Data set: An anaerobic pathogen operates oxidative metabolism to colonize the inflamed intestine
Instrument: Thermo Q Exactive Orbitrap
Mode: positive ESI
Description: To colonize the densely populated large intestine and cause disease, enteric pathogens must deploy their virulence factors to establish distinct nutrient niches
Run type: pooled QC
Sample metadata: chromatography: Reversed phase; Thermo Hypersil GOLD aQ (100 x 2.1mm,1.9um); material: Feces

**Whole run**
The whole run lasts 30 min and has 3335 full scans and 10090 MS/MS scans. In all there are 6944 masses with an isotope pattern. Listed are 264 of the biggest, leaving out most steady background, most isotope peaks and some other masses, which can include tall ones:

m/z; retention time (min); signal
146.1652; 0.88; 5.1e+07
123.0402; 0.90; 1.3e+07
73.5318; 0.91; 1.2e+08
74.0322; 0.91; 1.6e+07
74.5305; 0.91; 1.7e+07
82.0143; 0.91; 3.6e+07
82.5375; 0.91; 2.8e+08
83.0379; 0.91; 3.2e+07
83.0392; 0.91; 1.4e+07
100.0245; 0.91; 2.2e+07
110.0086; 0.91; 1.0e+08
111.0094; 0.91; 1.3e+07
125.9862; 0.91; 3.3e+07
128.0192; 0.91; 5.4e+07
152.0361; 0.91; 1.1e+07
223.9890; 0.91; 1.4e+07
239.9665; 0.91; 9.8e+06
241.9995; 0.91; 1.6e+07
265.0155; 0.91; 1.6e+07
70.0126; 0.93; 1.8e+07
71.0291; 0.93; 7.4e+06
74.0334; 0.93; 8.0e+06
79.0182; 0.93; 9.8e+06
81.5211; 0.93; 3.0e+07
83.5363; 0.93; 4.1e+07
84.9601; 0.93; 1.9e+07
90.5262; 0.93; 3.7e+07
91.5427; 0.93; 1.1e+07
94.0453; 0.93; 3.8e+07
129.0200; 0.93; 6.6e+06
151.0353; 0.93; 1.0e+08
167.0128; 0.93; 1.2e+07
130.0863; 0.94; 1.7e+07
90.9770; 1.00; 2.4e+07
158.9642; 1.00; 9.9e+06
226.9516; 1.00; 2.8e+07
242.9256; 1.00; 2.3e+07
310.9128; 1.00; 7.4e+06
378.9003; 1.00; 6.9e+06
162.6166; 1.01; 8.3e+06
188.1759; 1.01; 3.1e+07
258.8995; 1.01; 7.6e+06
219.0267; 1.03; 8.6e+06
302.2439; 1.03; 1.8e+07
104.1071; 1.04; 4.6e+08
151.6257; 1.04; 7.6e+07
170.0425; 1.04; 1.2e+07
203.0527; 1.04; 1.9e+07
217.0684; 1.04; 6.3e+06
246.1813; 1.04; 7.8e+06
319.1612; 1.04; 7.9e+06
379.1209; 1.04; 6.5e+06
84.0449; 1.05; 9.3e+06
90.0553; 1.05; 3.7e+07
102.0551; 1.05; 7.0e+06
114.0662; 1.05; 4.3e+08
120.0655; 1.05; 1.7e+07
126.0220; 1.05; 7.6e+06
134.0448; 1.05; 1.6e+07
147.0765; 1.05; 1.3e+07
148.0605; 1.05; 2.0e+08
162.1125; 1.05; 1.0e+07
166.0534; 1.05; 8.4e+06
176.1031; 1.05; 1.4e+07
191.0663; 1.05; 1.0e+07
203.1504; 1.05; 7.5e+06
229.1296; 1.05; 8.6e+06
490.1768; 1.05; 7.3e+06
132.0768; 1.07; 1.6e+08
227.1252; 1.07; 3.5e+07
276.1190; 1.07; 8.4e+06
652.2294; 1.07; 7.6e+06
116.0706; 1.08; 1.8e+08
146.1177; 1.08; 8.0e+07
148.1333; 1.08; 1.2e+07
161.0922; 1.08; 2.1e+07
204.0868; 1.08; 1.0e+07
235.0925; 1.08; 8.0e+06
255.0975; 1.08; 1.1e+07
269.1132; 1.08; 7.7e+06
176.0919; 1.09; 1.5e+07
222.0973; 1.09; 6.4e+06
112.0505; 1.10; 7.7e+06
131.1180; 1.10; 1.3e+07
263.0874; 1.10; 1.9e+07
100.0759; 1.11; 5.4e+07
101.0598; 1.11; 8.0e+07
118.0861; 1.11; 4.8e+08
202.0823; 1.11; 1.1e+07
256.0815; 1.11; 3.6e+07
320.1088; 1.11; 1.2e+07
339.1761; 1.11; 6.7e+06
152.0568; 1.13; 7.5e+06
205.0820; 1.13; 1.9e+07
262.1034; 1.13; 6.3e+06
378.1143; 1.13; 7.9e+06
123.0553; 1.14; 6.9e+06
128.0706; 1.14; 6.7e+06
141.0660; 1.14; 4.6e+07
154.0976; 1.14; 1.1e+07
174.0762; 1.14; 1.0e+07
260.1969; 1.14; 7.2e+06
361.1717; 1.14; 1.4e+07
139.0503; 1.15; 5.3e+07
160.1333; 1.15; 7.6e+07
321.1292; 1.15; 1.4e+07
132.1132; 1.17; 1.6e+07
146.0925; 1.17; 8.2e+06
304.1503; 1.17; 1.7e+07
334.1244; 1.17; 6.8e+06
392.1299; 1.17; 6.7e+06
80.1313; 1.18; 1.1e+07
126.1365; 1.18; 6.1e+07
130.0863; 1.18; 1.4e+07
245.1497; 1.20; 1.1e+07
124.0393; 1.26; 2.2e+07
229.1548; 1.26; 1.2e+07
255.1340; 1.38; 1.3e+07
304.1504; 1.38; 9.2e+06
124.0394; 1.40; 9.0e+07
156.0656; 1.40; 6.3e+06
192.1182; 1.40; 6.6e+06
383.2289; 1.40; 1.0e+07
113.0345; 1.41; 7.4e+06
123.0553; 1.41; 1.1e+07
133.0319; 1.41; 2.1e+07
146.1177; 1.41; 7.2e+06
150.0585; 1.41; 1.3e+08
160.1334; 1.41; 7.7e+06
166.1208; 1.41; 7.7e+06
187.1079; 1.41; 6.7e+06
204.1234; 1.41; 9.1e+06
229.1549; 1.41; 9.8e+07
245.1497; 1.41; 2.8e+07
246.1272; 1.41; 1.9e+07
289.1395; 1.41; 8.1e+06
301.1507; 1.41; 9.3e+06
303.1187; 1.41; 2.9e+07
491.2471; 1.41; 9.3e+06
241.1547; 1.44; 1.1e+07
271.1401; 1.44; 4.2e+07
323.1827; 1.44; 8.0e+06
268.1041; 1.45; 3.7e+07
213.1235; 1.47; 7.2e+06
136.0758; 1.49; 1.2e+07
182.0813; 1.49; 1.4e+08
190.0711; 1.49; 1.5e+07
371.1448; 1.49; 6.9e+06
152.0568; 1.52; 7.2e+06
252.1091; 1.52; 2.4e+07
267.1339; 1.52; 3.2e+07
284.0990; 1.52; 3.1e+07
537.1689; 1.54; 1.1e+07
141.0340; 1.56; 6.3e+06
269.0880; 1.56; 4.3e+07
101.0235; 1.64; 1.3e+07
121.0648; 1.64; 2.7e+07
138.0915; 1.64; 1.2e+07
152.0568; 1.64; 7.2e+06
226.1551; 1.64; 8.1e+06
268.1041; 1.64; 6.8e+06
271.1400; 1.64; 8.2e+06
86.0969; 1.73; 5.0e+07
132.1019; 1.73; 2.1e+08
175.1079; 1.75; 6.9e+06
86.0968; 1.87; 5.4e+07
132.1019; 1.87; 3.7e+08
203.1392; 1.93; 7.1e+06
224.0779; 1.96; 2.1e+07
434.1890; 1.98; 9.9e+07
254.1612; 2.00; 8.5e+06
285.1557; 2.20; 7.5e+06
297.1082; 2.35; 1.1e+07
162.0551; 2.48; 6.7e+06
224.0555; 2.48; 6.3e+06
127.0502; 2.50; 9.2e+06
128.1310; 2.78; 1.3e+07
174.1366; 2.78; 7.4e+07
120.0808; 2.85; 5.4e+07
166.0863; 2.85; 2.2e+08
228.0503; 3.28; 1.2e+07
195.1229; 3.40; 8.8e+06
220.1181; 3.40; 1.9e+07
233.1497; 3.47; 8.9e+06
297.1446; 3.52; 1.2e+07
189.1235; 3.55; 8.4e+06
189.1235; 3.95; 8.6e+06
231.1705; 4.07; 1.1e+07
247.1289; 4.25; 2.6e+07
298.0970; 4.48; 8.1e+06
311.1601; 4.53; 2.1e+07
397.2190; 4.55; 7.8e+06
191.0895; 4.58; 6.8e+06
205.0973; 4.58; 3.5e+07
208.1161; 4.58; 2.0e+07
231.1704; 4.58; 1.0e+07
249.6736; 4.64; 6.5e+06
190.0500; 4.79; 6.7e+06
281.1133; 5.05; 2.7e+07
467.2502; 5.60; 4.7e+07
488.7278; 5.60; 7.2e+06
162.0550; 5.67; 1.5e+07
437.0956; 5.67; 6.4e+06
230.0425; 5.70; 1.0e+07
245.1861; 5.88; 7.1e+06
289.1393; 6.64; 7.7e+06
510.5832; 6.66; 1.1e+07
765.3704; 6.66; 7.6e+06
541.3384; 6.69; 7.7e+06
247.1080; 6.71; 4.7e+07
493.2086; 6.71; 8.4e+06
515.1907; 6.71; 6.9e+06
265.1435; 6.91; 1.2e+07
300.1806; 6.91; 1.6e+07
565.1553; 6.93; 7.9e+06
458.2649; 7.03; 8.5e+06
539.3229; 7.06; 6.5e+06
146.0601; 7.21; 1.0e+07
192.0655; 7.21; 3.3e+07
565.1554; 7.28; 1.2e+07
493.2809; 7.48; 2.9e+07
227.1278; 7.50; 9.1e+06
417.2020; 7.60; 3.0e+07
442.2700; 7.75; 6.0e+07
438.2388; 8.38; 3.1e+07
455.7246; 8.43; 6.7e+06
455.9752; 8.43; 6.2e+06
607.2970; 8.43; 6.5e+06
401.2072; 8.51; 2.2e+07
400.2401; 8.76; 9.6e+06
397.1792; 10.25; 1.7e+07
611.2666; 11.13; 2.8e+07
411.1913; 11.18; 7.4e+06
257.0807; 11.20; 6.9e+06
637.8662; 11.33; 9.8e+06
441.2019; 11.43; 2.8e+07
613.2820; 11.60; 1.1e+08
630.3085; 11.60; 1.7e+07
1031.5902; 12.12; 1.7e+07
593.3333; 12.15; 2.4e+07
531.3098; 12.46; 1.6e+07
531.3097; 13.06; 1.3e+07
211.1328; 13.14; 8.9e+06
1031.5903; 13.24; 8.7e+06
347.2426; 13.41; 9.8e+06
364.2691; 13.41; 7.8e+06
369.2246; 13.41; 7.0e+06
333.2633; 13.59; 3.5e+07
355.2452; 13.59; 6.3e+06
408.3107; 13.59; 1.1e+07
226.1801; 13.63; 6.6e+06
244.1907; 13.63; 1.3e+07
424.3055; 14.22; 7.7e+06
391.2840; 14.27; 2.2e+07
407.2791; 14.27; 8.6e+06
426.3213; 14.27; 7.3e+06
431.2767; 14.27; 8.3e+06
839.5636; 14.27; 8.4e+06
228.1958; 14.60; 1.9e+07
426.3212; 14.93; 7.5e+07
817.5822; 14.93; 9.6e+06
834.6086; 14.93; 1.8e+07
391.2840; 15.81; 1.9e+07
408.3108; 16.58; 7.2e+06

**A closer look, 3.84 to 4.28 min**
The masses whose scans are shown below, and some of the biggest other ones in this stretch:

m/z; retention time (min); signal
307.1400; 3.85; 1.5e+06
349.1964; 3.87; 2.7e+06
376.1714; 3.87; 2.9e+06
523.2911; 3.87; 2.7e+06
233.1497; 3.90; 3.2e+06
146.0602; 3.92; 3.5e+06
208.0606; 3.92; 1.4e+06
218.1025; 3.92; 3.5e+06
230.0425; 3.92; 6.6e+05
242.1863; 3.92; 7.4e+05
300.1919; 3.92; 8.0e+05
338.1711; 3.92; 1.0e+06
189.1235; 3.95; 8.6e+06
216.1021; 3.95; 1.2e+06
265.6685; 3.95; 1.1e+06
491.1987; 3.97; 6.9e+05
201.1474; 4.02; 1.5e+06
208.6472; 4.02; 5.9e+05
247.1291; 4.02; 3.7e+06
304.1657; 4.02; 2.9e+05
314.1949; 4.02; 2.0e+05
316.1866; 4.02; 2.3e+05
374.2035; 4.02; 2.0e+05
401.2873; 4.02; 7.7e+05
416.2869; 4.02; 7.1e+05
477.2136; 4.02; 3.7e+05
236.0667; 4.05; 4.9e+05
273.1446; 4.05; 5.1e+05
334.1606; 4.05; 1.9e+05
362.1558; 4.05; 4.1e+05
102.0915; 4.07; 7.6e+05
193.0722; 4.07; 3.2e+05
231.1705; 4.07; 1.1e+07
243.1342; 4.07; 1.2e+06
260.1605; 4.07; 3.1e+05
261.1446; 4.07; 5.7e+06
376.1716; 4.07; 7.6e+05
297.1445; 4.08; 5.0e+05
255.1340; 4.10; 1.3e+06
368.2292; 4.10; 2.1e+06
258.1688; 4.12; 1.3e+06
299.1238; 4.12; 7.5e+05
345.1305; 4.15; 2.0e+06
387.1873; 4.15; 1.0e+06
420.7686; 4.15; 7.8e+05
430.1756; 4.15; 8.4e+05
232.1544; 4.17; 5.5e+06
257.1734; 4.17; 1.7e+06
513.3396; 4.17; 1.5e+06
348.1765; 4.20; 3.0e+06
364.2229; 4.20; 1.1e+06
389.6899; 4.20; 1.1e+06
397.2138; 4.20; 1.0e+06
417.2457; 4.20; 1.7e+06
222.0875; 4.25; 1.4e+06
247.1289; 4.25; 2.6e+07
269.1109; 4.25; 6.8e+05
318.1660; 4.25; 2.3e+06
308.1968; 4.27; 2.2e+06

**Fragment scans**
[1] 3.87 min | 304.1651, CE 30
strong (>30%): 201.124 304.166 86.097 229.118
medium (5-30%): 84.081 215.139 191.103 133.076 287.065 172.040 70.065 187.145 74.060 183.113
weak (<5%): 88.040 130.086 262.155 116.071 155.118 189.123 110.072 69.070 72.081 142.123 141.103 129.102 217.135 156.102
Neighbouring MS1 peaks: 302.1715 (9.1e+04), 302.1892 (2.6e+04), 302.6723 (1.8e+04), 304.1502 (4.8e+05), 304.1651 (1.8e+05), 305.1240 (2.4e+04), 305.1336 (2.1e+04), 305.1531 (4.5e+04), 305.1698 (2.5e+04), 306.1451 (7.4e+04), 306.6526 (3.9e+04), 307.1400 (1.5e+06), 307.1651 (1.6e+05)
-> C16H22N3O3+; most likely C16H21N3O3 as [M+H]+. No structure assigned. A better scan would help confirm this. Estimated probability 0.93. The spectrum may be mixed.
Peak assignments: 304.166: precursor; 262.155: C14H20N3O2+ loss of C2H2O; 215.139: C10H19N2O3+ loss of C6H3N; 201.124: C9H17N2O3+; 183.113: C9H15N2O2+; 172.040: C10H6NO2+; 133.076: C8H9N2+; 130.086: C6H12NO2+; 116.071: C5H10NO2+; 88.040: C3H6NO2+; 86.097: C5H12N+; 84.081: C5H10N+; 74.060: C3H8NO+; 70.065: C4H8N+
Candidates for C16H21N3O3 [M+H]+, with the chance of each: NC(CCCCNCC(=O)c1c[nH]c2ccccc12)C(=O)O (in silico) (0.15); not listed (0.85)

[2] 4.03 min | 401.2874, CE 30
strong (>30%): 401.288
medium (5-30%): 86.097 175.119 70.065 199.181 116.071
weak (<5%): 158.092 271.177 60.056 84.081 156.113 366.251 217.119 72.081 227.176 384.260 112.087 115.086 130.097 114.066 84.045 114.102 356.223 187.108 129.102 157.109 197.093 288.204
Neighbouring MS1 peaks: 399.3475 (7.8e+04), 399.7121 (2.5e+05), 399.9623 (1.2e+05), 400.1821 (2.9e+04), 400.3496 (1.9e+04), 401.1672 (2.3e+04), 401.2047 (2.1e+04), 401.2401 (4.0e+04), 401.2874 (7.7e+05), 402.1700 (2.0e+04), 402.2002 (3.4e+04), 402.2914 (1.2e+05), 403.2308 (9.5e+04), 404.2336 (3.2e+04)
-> isoleucylleucylarginine, CCC(C)C(N)C(=O)NC(CC(C)C)C(=O)NC(CCCN=C(N)N)C(=O)O or a close isomer (C18H36N6O4, [M+H]+). Estimated probability 0.97. Class: Polypeptides.
Peak assignments: 401.288: precursor; 384.260: C18H34N5O4+ loss of NH3; 366.251: C18H32N5O3+ loss of H2O + NH3; 271.177: C12H23N4O3+; 227.176: C12H23N2O2+; 199.181: C11H23N2O+; 175.119: C6H15N4O2+; 158.092: C6H12N3O2+; 156.113: C7H14N3O+; 130.097: C5H12N3O+; 116.071: C5H10NO2+; 115.086: C5H11N2O+; 112.087: C5H10N3+; 86.097: C5H12N+; 84.081: C5H10N+; 72.081: C4H10N+; 70.065: C4H8N+

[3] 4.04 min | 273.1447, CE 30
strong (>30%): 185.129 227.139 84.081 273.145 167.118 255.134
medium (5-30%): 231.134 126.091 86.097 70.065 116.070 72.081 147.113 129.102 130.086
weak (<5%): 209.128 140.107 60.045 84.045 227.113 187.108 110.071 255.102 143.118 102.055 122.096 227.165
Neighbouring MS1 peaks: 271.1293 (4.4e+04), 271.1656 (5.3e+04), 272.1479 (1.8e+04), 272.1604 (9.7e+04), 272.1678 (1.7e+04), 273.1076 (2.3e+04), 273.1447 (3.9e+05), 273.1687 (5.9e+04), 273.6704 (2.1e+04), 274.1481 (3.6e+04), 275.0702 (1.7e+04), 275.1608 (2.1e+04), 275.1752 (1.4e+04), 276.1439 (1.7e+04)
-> C12H21N2O5+; most likely C12H20N2O5 as [M+H]+. No structure assigned. Estimated probability 0.87. Class: Carboxylic acids and derivatives.
Peak assignments: 273.145: precursor; 255.134: C12H19N2O4+ loss of H2O; 231.134: C10H19N2O4+ loss of C2H2O; 227.139: C11H19N2O3+ loss of CH2O2; 209.128: C11H17N2O2+ loss of CH2O2 + H2O; 185.129: C9H17N2O2+ loss of C3H4O3; 167.118: C9H15N2O+; 147.113: C6H15N2O2+; 130.086: C6H12NO2+; 129.102: C6H13N2O+; 126.091: C7H12NO+; 116.070: C5H10NO2+; 86.097: C5H12N+; 84.081: C5H10N+; 72.081: C4H10N+; 70.065: C4H8N+
Candidates for C12H20N2O5 [M+H]+, with the chance of each: 2-acetamido-6-(4-hydroxy-2-oxopyrrolidin-1-yl)hexanoic acid, CC(=O)NC(CCCCN1CC(O)CC1=O)C(=O)O (0.50); not listed (0.50)

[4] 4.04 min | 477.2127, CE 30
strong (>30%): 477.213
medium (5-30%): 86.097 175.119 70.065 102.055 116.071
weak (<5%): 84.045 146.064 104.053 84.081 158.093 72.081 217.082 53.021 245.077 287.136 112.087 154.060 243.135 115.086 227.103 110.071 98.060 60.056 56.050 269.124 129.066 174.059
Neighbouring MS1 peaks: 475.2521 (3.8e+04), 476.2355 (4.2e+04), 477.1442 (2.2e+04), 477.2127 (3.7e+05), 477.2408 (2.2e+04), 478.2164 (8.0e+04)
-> C18H33N6O7S+; most likely C18H32N6O7S as [M+H]+. No structure assigned. Estimated probability 0.92. Class: Polypeptides.
Peak assignments: 477.213: precursor; 287.136: C11H19N4O5+; 227.103: C10H15N2O4+; 217.082: C8H13N2O5+; 175.119: C6H15N4O2+; 174.059: C7H12NO2S+; 158.093: C6H12N3O2+; 154.060: C6H8N3O2+; 146.064: C6H12NOS+; 129.066: C5H9N2O2+; 116.071: C5H10NO2+; 115.086: C5H11N2O+; 112.087: C5H10N3+; 110.071: C5H8N3+; 104.053: C4H10NS+; 102.055: C4H8NO2+; 98.060: C5H8NO+; 86.097: C5H12N+; 84.081: C5H10N+; 84.045: C4H6NO+; 72.081: C4H10N+; 70.065: C4H8N+; 56.050: C3H6N+
Candidates for C18H32N6O7S [M+H]+, with the chance of each: CSCCC(NC(C)=O)C(=O)NC(CCC(=O)O)C(=O)NC(CCCNC(=N)N)C(=O)O (in silico) (0.19); not listed (0.81)

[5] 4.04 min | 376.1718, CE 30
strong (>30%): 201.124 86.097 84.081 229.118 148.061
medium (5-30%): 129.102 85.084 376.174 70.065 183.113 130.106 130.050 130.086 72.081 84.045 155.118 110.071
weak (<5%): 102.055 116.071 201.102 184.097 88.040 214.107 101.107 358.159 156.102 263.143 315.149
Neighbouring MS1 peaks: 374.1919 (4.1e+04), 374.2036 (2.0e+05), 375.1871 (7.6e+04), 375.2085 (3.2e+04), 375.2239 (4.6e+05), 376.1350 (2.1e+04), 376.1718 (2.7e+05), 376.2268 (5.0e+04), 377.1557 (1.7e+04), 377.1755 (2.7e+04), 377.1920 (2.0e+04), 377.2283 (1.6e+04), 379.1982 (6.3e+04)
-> C15H26N3O8+; most likely C15H25N3O8 as [M+H]+. No structure assigned. Estimated probability 0.95.
Peak assignments: 376.174: precursor; 229.118: C10H17N2O4+; 201.124: C9H17N2O3+; 201.102: C12H13N2O+; 184.097: C9H14NO3+; 183.113: C9H15N2O2+; 155.118: C8H15N2O+; 148.061: C5H10NO4+; 130.086: C6H12NO2+; 130.050: C5H8NO3+; 129.102: C6H13N2O+; 116.071: C5H10NO2+; 110.071: C5H8N3+; 102.055: C4H8NO2+; 86.097: C5H12N+; 84.081: C5H10N+; 84.045: C4H6NO+; 72.081: C4H10N+; 70.065: C4H8N+
Candidates for C15H25N3O8 [M+H]+, with the chance of each: Asp-Ile-Glu, CCC(C)C(NC(=O)C(N)CC(=O)O)C(=O)NC(CCC(=O)O)C(=O)O (0.07); Asp-Leu-Glu, CC(C)CC(NC(=O)C(N)CC(=O)O)C(=O)NC(CCC(=O)O)C(=O)O (0.05); not listed (0.88)

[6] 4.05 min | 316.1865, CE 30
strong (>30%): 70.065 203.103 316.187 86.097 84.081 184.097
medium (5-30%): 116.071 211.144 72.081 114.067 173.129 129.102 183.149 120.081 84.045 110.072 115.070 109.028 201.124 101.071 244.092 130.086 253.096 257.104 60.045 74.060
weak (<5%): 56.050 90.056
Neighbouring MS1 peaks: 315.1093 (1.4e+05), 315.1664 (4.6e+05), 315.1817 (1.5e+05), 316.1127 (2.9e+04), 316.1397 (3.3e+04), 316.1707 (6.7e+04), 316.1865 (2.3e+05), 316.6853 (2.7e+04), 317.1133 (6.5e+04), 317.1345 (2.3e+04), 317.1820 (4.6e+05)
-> Tentatively Ile-Pro-Ser, CCC(C)C(N)C(=O)N1CCCC1C(=O)NC(CO)C(=O)O or a related isomer (C14H25N3O5, [M+H]+). Estimated probability 0.50.
Peak assignments: 316.187: precursor; 244.092: C9H14N3O5+ loss of C5H12; 211.144: C11H19N2O2+; 203.103: C8H15N2O4+; 201.124: C9H17N2O3+; 184.097: C9H14NO3+; 183.149: C10H19N2O+; 173.129: C8H17N2O2+; 130.086: C6H12NO2+; 129.102: C6H13N2O+; 120.081: C8H10N+; 116.071: C5H10NO2+; 114.067: C4H8N3O+; 110.072: C5H8N3+; 109.028: C6H5O2+; 101.071: C4H9N2O+; 86.097: C5H12N+; 84.081: C5H10N+; 84.045: C4H6NO+; 74.060: C3H8NO+; 72.081: C4H10N+; 70.065: C4H8N+; 60.045: C2H6NO+; 56.050: C3H6N+

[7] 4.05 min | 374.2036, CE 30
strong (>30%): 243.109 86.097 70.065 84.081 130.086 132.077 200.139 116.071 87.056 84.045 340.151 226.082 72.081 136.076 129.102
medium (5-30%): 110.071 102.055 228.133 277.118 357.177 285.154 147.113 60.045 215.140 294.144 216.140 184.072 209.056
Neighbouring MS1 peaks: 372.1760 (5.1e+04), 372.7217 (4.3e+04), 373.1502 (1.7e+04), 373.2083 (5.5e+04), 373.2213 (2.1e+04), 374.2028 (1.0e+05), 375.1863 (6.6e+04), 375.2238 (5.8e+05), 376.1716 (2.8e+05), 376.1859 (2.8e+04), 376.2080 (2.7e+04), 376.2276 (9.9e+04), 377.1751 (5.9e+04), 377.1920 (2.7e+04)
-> Tentatively Gln-Asn-Leu, CC(C)CC(NC(=O)C(CC(N)=O)NC(=O)C(N)CCC(N)=O)C(=O)O or a related isomer (C15H27N5O6, [M+H]+). Estimated probability 0.50. Class: Polypeptides.
Peak assignments: 357.177: C15H25N4O6+ loss of NH3; 277.118: C14H17N2O4+; 243.109: C9H15N4O4+; 228.133: C10H18N3O3+; 226.082: C9H12N3O4+; 215.140: C10H19N2O3+; 200.139: C9H18N3O2+; 184.072: C7H10N3O3+; 147.113: C6H15N2O2+; 136.076: C8H10NO+; 132.077: C4H10N3O2+; 130.086: C6H12NO2+; 129.102: C6H13N2O+; 116.071: C5H10NO2+; 110.071: C5H8N3+; 102.055: C4H8NO2+; 87.056: C3H7N2O+; 86.097: C5H12N+; 84.081: C5H10N+; 84.045: C4H6NO+; 72.081: C4H10N+; 70.065: C4H8N+; 60.045: C2H6NO+

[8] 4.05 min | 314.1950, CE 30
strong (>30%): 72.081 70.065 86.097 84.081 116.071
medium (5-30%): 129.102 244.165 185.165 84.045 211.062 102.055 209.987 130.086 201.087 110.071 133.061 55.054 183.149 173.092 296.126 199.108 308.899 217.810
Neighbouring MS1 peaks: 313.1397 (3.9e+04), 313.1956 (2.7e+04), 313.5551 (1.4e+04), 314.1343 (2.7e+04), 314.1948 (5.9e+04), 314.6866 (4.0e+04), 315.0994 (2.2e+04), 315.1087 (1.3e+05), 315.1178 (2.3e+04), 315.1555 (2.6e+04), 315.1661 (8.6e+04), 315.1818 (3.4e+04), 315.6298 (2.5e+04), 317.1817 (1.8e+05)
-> Small ions: 130.086 C6H12NO2+, 129.102 C6H13N2O+, 116.071 C5H10NO2+, 110.071 C5H8N3+, 102.055 C4H8NO2+, 86.097 C5H12N+, 84.081 C5H10N+, 84.045 C4H6NO+, 72.081 C4H10N+, 70.065 C4H8N+, 55.054 C4H7+. Formula: undetermined. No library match. The spectrum may be mixed.

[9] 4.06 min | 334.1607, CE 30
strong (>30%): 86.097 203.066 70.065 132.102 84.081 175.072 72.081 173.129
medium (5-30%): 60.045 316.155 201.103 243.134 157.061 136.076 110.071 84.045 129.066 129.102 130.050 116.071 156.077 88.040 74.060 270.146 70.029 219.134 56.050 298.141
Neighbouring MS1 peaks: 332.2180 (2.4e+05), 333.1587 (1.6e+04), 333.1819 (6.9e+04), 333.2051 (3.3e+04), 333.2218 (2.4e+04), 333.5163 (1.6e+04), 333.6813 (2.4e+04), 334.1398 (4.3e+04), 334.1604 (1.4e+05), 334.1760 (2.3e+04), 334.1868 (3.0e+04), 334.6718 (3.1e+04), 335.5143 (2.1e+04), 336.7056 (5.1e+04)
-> C13H24N3O7+; most likely C13H23N3O7 as [M+H]+. No structure assigned. Estimated probability 0.98. Class: Polypeptides.
Peak assignments: 298.141: C13H20N3O5+ loss of 2 H2O; 243.134: C11H19N2O4+ loss of C2H5NO3; 219.134: C9H19N2O4+; 203.066: C7H11N2O5+; 175.072: C6H11N2O4+; 173.129: C8H17N2O2+; 157.061: C6H9N2O3+; 156.077: C6H10N3O2+; 136.076: C8H10NO+; 132.102: C6H14NO2+; 130.050: C5H8NO3+; 129.102: C6H13N2O+; 129.066: C5H9N2O2+; 116.071: C5H10NO2+; 110.071: C5H8N3+; 88.040: C3H6NO2+; 86.097: C5H12N+; 84.081: C5H10N+; 84.045: C4H6NO+; 74.060: C3H8NO+; 72.081: C4H10N+; 70.065: C4H8N+; 70.029: C3H4NO+; 60.045: C2H6NO+; 56.050: C3H6N+

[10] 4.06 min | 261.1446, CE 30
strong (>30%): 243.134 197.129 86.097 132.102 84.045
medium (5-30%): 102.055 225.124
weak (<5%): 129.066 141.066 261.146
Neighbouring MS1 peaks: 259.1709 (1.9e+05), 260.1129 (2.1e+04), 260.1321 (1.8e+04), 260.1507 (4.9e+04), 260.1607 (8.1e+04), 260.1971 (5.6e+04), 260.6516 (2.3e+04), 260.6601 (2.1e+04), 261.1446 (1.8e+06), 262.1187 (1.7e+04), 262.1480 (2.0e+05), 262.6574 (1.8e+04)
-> C11H21N2O5+; most likely C11H20N2O5 as [M+H]+. No structure assigned. Estimated probability 0.97. Class: Carboxylic acids and derivatives.
Peak assignments: 261.146: precursor; 243.134: C11H19N2O4+ loss of H2O; 225.124: C11H17N2O3+ loss of 2 H2O; 197.129: C10H17N2O2+ loss of CH2O2 + H2O; 132.102: C6H14NO2+; 102.055: C4H8NO2+; 86.097: C5H12N+; 84.045: C4H6NO+
Candidates for C11H20N2O5 [M+H]+, with the chance of each: glutamylisoleucine, CCC(C)C(NC(=O)C(N)CCC(=O)O)C(=O)O (0.43); Glu-Leu, CC(C)CC(NC(=O)C(N)CCC(=O)O)C(=O)O (0.03); gamma-Glu-Ile, CCC(C)C(NC(=O)CCC(N)C(=O)O)C(=O)O (0.03); not listed (0.51)

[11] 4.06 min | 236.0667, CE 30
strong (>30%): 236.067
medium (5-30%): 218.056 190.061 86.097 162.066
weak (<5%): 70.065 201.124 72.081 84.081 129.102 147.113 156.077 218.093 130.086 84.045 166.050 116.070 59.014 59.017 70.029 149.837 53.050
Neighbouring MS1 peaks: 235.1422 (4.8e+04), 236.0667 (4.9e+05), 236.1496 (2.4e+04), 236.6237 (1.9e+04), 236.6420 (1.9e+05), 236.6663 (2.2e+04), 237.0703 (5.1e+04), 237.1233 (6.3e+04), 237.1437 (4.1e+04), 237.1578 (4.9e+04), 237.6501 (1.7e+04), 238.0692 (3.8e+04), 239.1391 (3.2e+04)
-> C10H10N3O4+; most likely C10H9N3O4 as [M+H]+. No structure assigned. Estimated probability 0.87.
Peak assignments: 236.067: precursor; 218.056: C10H8N3O3+ loss of H2O; 190.061: C9H8N3O2+ loss of CH2O2; 166.050: C8H8NO3+ loss of C2H2N2O; 162.066: C8H8N3O+ loss of C2H2O3; 84.045: C4H6NO+

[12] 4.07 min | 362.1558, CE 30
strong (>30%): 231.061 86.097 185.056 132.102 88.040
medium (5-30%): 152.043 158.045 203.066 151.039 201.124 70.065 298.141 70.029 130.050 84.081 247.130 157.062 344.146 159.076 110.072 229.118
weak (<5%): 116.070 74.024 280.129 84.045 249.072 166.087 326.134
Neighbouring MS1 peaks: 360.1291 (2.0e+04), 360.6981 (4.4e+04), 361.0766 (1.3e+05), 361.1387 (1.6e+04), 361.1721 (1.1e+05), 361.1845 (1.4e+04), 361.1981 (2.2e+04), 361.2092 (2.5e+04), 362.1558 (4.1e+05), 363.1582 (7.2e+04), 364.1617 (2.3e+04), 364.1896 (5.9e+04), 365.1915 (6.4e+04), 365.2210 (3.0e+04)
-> C14H24N3O8+; most likely C14H23N3O8 as [M+H]+. No structure assigned. Estimated probability 0.97. Class: Polypeptides.
Peak assignments: 344.146: C14H22N3O7+ loss of H2O; 298.141: C13H20N3O5+ loss of CH2O2 + H2O; 280.129: C13H18N3O4+; 247.130: C10H19N2O5+; 231.061: C8H11N2O6+; 229.118: C10H17N2O4+; 203.066: C7H11N2O5+; 201.124: C9H17N2O3+; 185.056: C7H9N2O4+; 159.076: C6H11N2O3+; 158.045: C6H8NO4+; 157.062: C6H9N2O3+; 151.039: C8H7O3+; 132.102: C6H14NO2+; 130.050: C5H8NO3+; 116.070: C5H10NO2+; 110.072: C5H8N3+; 88.040: C3H6NO2+; 86.097: C5H12N+; 84.081: C5H10N+; 84.045: C4H6NO+; 74.024: C2H4NO2+; 70.065: C4H8N+; 70.029: C3H4NO+
Candidates for C14H23N3O8 [M+H]+, with the chance of each: Asp-Asp-Leu, CC(C)CC(NC(=O)C(CC(=O)O)NC(=O)C(N)CC(=O)O)C(=O)O (0.07); Asp-Asp-Ile, CCC(C)C(NC(=O)C(CC(=O)O)NC(=O)C(N)CC(=O)O)C(=O)O (0.07); not listed (0.86)

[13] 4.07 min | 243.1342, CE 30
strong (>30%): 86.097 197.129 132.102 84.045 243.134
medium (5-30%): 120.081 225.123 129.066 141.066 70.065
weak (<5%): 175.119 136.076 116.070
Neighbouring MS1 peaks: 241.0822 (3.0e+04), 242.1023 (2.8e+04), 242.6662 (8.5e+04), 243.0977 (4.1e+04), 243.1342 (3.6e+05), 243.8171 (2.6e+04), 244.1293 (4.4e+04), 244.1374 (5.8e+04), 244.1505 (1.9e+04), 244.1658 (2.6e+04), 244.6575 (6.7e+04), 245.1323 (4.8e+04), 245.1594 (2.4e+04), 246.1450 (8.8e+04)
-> Comes out with scan 10, and the two masses fit one molecule, C11H20N2O5, as [M+H]+ there and [M+H-H2O]+ here. So this ion is probably C11H19N2O4+.
Peak assignments: 243.134: precursor; 225.123: C11H17N2O3+ loss of H2O; 197.129: C10H17N2O2+ loss of CH2O2; 132.102: C6H14NO2+; 129.066: C5H9N2O2+; 116.070: C5H10NO2+; 86.097: C5H12N+; 84.045: C4H6NO+; 70.065: C4H8N+

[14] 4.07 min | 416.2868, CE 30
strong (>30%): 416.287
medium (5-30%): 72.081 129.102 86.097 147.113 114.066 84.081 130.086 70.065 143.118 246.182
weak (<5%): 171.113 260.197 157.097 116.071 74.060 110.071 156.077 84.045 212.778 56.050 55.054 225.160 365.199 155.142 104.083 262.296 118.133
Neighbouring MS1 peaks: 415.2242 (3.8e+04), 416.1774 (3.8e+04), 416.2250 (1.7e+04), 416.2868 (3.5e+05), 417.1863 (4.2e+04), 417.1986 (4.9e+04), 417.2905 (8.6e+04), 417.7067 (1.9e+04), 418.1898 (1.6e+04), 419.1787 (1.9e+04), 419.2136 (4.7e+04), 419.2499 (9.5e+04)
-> C19H38N5O5+; most likely C19H37N5O5 as [M+H]+. No structure assigned. Estimated probability 0.96. Class: Polypeptides.
Peak assignments: 416.287: precursor; 260.197: C12H26N3O3+; 246.182: C11H24N3O3+; 225.160: C12H21N2O2+; 171.113: C8H15N2O2+; 157.097: C7H13N2O2+; 156.077: C6H10N3O2+; 147.113: C6H15N2O2+; 143.118: C7H15N2O+; 130.086: C6H12NO2+; 129.102: C6H13N2O+; 114.066: C4H8N3O+; 110.071: C5H8N3+; 86.097: C5H12N+; 84.081: C5H10N+; 84.045: C4H6NO+; 74.060: C3H8NO+; 72.081: C4H10N+; 70.065: C4H8N+; 56.050: C3H6N+; 55.054: C4H7+

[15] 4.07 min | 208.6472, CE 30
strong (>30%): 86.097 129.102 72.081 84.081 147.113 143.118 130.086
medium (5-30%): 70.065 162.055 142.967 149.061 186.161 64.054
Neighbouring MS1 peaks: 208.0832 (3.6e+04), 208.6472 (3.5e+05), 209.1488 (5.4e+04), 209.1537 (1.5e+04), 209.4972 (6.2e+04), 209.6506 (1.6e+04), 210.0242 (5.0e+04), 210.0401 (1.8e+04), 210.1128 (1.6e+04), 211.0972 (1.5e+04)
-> Formula: undetermined. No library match.

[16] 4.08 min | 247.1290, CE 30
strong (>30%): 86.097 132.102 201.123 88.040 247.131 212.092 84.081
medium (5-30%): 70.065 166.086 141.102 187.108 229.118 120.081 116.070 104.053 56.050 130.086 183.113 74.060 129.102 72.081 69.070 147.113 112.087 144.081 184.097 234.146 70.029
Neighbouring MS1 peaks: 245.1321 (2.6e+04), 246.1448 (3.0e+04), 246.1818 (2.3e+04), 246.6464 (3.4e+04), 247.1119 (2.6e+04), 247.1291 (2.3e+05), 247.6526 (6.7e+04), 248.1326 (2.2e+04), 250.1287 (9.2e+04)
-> [M+H]+ of C10H18N2O5. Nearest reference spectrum aspartylleucine, CC(C)CC(NC(=O)C(N)CC(=O)O)C(=O)O; the fit is partial, so an isomer is as likely. Compound class: Carboxylic acids and derivatives.
Peak assignments: 247.131: precursor; 229.118: C10H17N2O4+ loss of H2O; 212.092: C10H14NO4+ loss of H2O + NH3; 201.123: C9H17N2O3+ loss of CH2O2; 187.108: C8H15N2O3+ loss of C2H4O2; 184.097: C9H14NO3+ loss of CH5NO2; 183.113: C9H15N2O2+ loss of CH2O2 + H2O; 166.086: C9H12NO2+; 141.102: C7H13N2O+; 132.102: C6H14NO2+; 129.102: C6H13N2O+; 120.081: C8H10N+; 116.070: C5H10NO2+; 88.040: C3H6NO2+; 86.097: C5H12N+; 84.081: C5H10N+; 74.060: C3H8NO+; 72.081: C4H10N+; 70.065: C4H8N+; 70.029: C3H4NO+; 69.070: C5H9+; 56.050: C3H6N+

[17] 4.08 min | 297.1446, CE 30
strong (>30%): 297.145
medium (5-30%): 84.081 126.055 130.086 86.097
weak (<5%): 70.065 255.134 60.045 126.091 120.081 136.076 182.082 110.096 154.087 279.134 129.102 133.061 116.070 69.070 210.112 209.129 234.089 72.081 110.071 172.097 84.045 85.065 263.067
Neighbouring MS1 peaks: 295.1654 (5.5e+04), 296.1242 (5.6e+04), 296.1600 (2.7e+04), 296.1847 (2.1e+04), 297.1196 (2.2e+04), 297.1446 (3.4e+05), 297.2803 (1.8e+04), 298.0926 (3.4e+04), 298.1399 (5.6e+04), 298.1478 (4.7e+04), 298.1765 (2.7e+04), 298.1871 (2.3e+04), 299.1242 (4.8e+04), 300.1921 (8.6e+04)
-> C14H21N2O5+; most likely C14H20N2O5 as [M+H]+. No structure assigned. Estimated probability 0.95. Class: Carboxylic acids and derivatives.
Peak assignments: 297.145: precursor; 279.134: C14H19N2O4+ loss of H2O; 255.134: C12H19N2O4+ loss of C2H2O; 210.112: C11H16NO3+ loss of C3H5NO2; 209.129: C11H17N2O2+ loss of C3H4O3; 182.082: C9H12NO3+; 172.097: C8H14NO3+; 154.087: C8H12NO2+; 136.076: C8H10NO+; 133.061: C4H9N2O3+; 130.086: C6H12NO2+; 129.102: C6H13N2O+; 126.091: C7H12NO+; 126.055: C6H8NO2+; 120.081: C8H10N+; 116.070: C5H10NO2+; 110.096: C7H12N+; 86.097: C5H12N+; 85.065: C5H9O+; 84.081: C5H10N+; 84.045: C4H6NO+; 72.081: C4H10N+; 70.065: C4H8N+; 69.070: C5H9+; 60.045: C2H6NO+
Candidates, with the chance of each: CC(=O)NC(CCCCn1cc(O)c(=O)cc1C)C(=O)O as [M+H]+ (in silico) (0.06); CC(=O)NC(CCCCn1ccc(=O)c(O)c1C)C(=O)O as [M+H]+ (in silico) (0.04); CC(=O)NC(CCCC[n+]1cc(O)cc(CO)c1)C(=O)O as [M]+ (0.04); not listed (0.86)

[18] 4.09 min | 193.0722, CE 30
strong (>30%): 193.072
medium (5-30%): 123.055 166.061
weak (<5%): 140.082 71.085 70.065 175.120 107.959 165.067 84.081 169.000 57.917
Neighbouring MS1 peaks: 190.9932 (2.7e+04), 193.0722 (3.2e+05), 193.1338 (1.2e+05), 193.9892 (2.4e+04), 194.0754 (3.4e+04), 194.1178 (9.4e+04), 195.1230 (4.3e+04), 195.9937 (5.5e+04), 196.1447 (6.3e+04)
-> Ion formula C7H14NO3S+; adduct and structure open. The selected precursor is its M+1 isotope peak.

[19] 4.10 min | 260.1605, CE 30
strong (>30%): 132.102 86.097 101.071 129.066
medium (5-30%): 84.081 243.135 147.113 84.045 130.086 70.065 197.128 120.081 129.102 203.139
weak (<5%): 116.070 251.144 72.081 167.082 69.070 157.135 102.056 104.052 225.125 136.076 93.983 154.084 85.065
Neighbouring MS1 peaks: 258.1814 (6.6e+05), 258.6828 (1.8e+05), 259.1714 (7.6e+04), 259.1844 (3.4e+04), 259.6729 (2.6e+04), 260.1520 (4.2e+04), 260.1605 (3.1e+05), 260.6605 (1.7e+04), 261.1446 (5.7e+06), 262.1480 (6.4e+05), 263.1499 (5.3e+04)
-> C11H22N3O4+; most likely C11H21N3O4 as [M+H]+. No structure assigned. Estimated probability 0.99. Class: Carboxylic acids and derivatives.
Peak assignments: 243.135: C11H19N2O4+ loss of NH3; 203.139: C9H19N2O3+ loss of C2H3NO; 197.128: C10H17N2O2+ loss of CH5NO2; 147.113: C6H15N2O2+; 132.102: C6H14NO2+; 130.086: C6H12NO2+; 129.102: C6H13N2O+; 129.066: C5H9N2O2+; 120.081: C8H10N+; 116.070: C5H10NO2+; 101.071: C4H9N2O+; 86.097: C5H12N+; 84.081: C5H10N+; 84.045: C4H6NO+; 70.065: C4H8N+

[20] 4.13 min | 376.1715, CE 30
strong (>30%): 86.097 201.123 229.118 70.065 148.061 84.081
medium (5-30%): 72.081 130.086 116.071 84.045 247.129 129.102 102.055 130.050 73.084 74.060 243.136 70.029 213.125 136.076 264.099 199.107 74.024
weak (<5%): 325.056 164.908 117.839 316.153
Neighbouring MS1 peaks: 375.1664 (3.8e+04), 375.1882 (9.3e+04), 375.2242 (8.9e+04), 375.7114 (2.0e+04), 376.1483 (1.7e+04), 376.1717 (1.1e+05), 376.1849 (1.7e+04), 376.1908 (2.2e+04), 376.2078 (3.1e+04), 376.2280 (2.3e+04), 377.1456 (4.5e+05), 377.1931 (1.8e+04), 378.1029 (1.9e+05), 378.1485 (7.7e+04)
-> C15H26N3O8+; most likely C15H25N3O8 as [M+H]+. No structure assigned. Estimated probability 0.96.
Peak assignments: 264.099: C12H14N3O4+; 247.129: C10H19N2O5+; 229.118: C10H17N2O4+; 201.123: C9H17N2O3+; 199.107: C9H15N2O3+; 148.061: C5H10NO4+; 136.076: C8H10NO+; 130.086: C6H12NO2+; 130.050: C5H8NO3+; 129.102: C6H13N2O+; 116.071: C5H10NO2+; 102.055: C4H8NO2+; 86.097: C5H12N+; 84.081: C5H10N+; 84.045: C4H6NO+; 74.060: C3H8NO+; 74.024: C2H4NO2+; 72.081: C4H10N+; 70.065: C4H8N+; 70.029: C3H4NO+
Candidates for C15H25N3O8 [M+H]+, with the chance of each: Asp-Ile-Glu, CCC(C)C(NC(=O)C(N)CC(=O)O)C(=O)NC(CCC(=O)O)C(=O)O (0.07); Asp-Leu-Glu, CC(C)CC(NC(=O)C(N)CC(=O)O)C(=O)NC(CCC(=O)O)C(=O)O (0.05); not listed (0.88)

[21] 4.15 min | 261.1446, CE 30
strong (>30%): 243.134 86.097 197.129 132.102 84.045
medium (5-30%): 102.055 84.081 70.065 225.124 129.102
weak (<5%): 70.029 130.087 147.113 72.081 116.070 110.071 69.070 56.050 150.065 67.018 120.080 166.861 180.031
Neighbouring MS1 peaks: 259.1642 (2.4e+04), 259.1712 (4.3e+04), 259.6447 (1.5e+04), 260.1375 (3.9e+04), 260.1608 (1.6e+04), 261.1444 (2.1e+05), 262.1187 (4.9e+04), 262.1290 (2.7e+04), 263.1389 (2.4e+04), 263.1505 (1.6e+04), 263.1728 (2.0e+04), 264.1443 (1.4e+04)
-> C11H21N2O5+; most likely C11H20N2O5 as [M+H]+. No structure assigned. Estimated probability 0.98.
Peak assignments: 243.134: C11H19N2O4+ loss of H2O; 225.124: C11H17N2O3+ loss of 2 H2O; 197.129: C10H17N2O2+ loss of CH2O2 + H2O; 147.113: C6H15N2O2+; 132.102: C6H14NO2+; 130.087: C6H12NO2+; 129.102: C6H13N2O+; 102.055: C4H8NO2+; 86.097: C5H12N+; 84.081: C5H10N+; 84.045: C4H6NO+; 72.081: C4H10N+; 70.065: C4H8N+; 70.029: C3H4NO+
Candidates for C11H20N2O5 [M+H]+, with the chance of each: Glu-Leu, CC(C)CC(NC(=O)C(N)CCC(=O)O)C(=O)O (0.09); glutamylisoleucine, CCC(C)C(NC(=O)C(N)CCC(=O)O)C(=O)O (0.09); not listed (0.82)

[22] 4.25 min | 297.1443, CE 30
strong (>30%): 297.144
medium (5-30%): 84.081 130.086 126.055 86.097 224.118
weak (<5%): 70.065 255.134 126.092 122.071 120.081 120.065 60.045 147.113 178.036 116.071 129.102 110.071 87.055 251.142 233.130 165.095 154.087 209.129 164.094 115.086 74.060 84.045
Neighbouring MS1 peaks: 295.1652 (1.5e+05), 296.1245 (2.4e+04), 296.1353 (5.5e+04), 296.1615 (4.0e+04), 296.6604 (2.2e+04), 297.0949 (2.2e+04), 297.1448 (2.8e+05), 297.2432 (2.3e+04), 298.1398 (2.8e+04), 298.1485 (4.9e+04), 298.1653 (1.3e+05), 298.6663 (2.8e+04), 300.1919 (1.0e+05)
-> C14H21N2O5+; most likely C14H20N2O5 as [M+H]+. No structure assigned. Estimated probability 0.93.
Peak assignments: 297.144: precursor; 255.134: C12H19N2O4+ loss of C2H2O; 233.130: C13H17N2O2+ loss of CH2O2 + H2O; 209.129: C11H17N2O2+ loss of C3H4O3; 154.087: C8H12NO2+; 147.113: C6H15N2O2+; 130.086: C6H12NO2+; 129.102: C6H13N2O+; 126.092: C7H12NO+; 126.055: C6H8NO2+; 120.081: C8H10N+; 120.065: C4H10NO3+; 116.071: C5H10NO2+; 115.086: C5H11N2O+; 87.055: C3H7N2O+; 86.097: C5H12N+; 84.081: C5H10N+; 84.045: C4H6NO+; 74.060: C3H8NO+; 70.065: C4H8N+; 60.045: C2H6NO+
Candidates, with the chance of each: CC(=O)NC(CCCCn1cc(O)c(=O)cc1C)C(=O)O as [M+H]+ (in silico) (0.06); CC(=O)NC(CCCCn1ccc(=O)c(O)c1C)C(=O)O as [M+H]+ (in silico) (0.04); CC(=O)NC(CCCC[n+]1cc(O)cc(CO)c1)C(=O)O as [M]+ (0.04); not listed (0.86)

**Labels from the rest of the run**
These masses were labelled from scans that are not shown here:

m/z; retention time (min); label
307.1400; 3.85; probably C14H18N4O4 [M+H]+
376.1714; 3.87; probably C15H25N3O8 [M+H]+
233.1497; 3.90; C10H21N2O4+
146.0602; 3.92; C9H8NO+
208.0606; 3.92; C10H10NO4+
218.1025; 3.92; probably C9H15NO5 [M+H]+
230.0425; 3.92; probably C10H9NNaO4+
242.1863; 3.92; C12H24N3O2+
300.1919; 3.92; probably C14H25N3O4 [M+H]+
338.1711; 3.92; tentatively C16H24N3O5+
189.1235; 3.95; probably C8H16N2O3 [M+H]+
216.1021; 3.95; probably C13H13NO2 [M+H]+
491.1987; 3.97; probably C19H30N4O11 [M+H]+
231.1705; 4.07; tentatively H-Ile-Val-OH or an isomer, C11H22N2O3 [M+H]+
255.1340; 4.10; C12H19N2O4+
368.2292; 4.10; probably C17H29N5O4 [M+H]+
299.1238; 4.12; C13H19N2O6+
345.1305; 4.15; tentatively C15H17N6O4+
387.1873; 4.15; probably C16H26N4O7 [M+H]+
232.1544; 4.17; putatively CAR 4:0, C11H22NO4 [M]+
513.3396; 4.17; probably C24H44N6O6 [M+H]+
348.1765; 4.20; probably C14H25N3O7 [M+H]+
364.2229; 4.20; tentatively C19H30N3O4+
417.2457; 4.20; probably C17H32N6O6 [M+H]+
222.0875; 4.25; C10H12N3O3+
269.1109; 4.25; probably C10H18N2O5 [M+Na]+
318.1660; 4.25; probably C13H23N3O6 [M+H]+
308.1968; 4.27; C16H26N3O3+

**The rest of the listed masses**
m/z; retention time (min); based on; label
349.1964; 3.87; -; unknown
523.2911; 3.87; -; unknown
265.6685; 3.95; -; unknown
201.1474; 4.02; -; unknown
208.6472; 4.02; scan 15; unknown
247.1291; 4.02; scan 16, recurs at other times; tentatively aspartylleucine or an isomer, C10H18N2O5 [M+H]+ (perhaps background, or a peak's tail)
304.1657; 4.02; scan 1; probably C16H21N3O3 [M+H]+ (the spectrum may be mixed)
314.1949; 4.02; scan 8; unknown
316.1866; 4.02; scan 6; tentatively Ile-Pro-Ser or an isomer, C14H25N3O5 [M+H]+
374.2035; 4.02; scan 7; tentatively Gln-Asn-Leu or an isomer, C15H27N5O6 [M+H]+
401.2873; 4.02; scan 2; isoleucylleucylarginine or an isomer, C18H36N6O4 [M+H]+
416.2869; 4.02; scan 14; probably C19H37N5O5 [M+H]+
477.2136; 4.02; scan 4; probably C18H32N6O7S [M+H]+
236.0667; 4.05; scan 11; probably C10H9N3O4 [M+H]+
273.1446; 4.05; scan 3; probably C12H20N2O5 [M+H]+
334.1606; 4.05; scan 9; probably C13H23N3O7 [M+H]+
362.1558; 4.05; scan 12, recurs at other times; probably C14H23N3O8 [M+H]+ (perhaps background, or a peak's tail)
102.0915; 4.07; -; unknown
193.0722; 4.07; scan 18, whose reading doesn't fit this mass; unknown
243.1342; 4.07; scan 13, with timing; probably [M+H-H2O]+ of the molecule that gives 261.1446 (C11H20N2O5)
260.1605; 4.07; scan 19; probably C11H21N3O4 [M+H]+
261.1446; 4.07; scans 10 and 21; probably C11H20N2O5 [M+H]+
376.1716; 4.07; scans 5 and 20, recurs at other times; probably C15H25N3O8 [M+H]+ (perhaps background, or a peak's tail)
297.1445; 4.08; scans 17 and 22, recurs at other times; probably C14H20N2O5 [M+H]+ (perhaps background, or a peak's tail)
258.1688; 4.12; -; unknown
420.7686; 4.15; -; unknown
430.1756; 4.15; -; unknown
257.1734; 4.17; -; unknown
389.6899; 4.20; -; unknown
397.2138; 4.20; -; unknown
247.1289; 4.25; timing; probably [M+H]+ of the molecule that gives 269.1109 (C10H18N2O5)

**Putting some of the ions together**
- At 4.07 min, 2 masses probably come from one molecule, C11H20N2O5: 261.1446 [M+H]+ and 243.1342 [M+H-H2O]+.
- At 4.25 min, 2 masses probably come from one molecule, C10H18N2O5: 269.1109 [M+Na]+ and 247.1289 [M+H]+.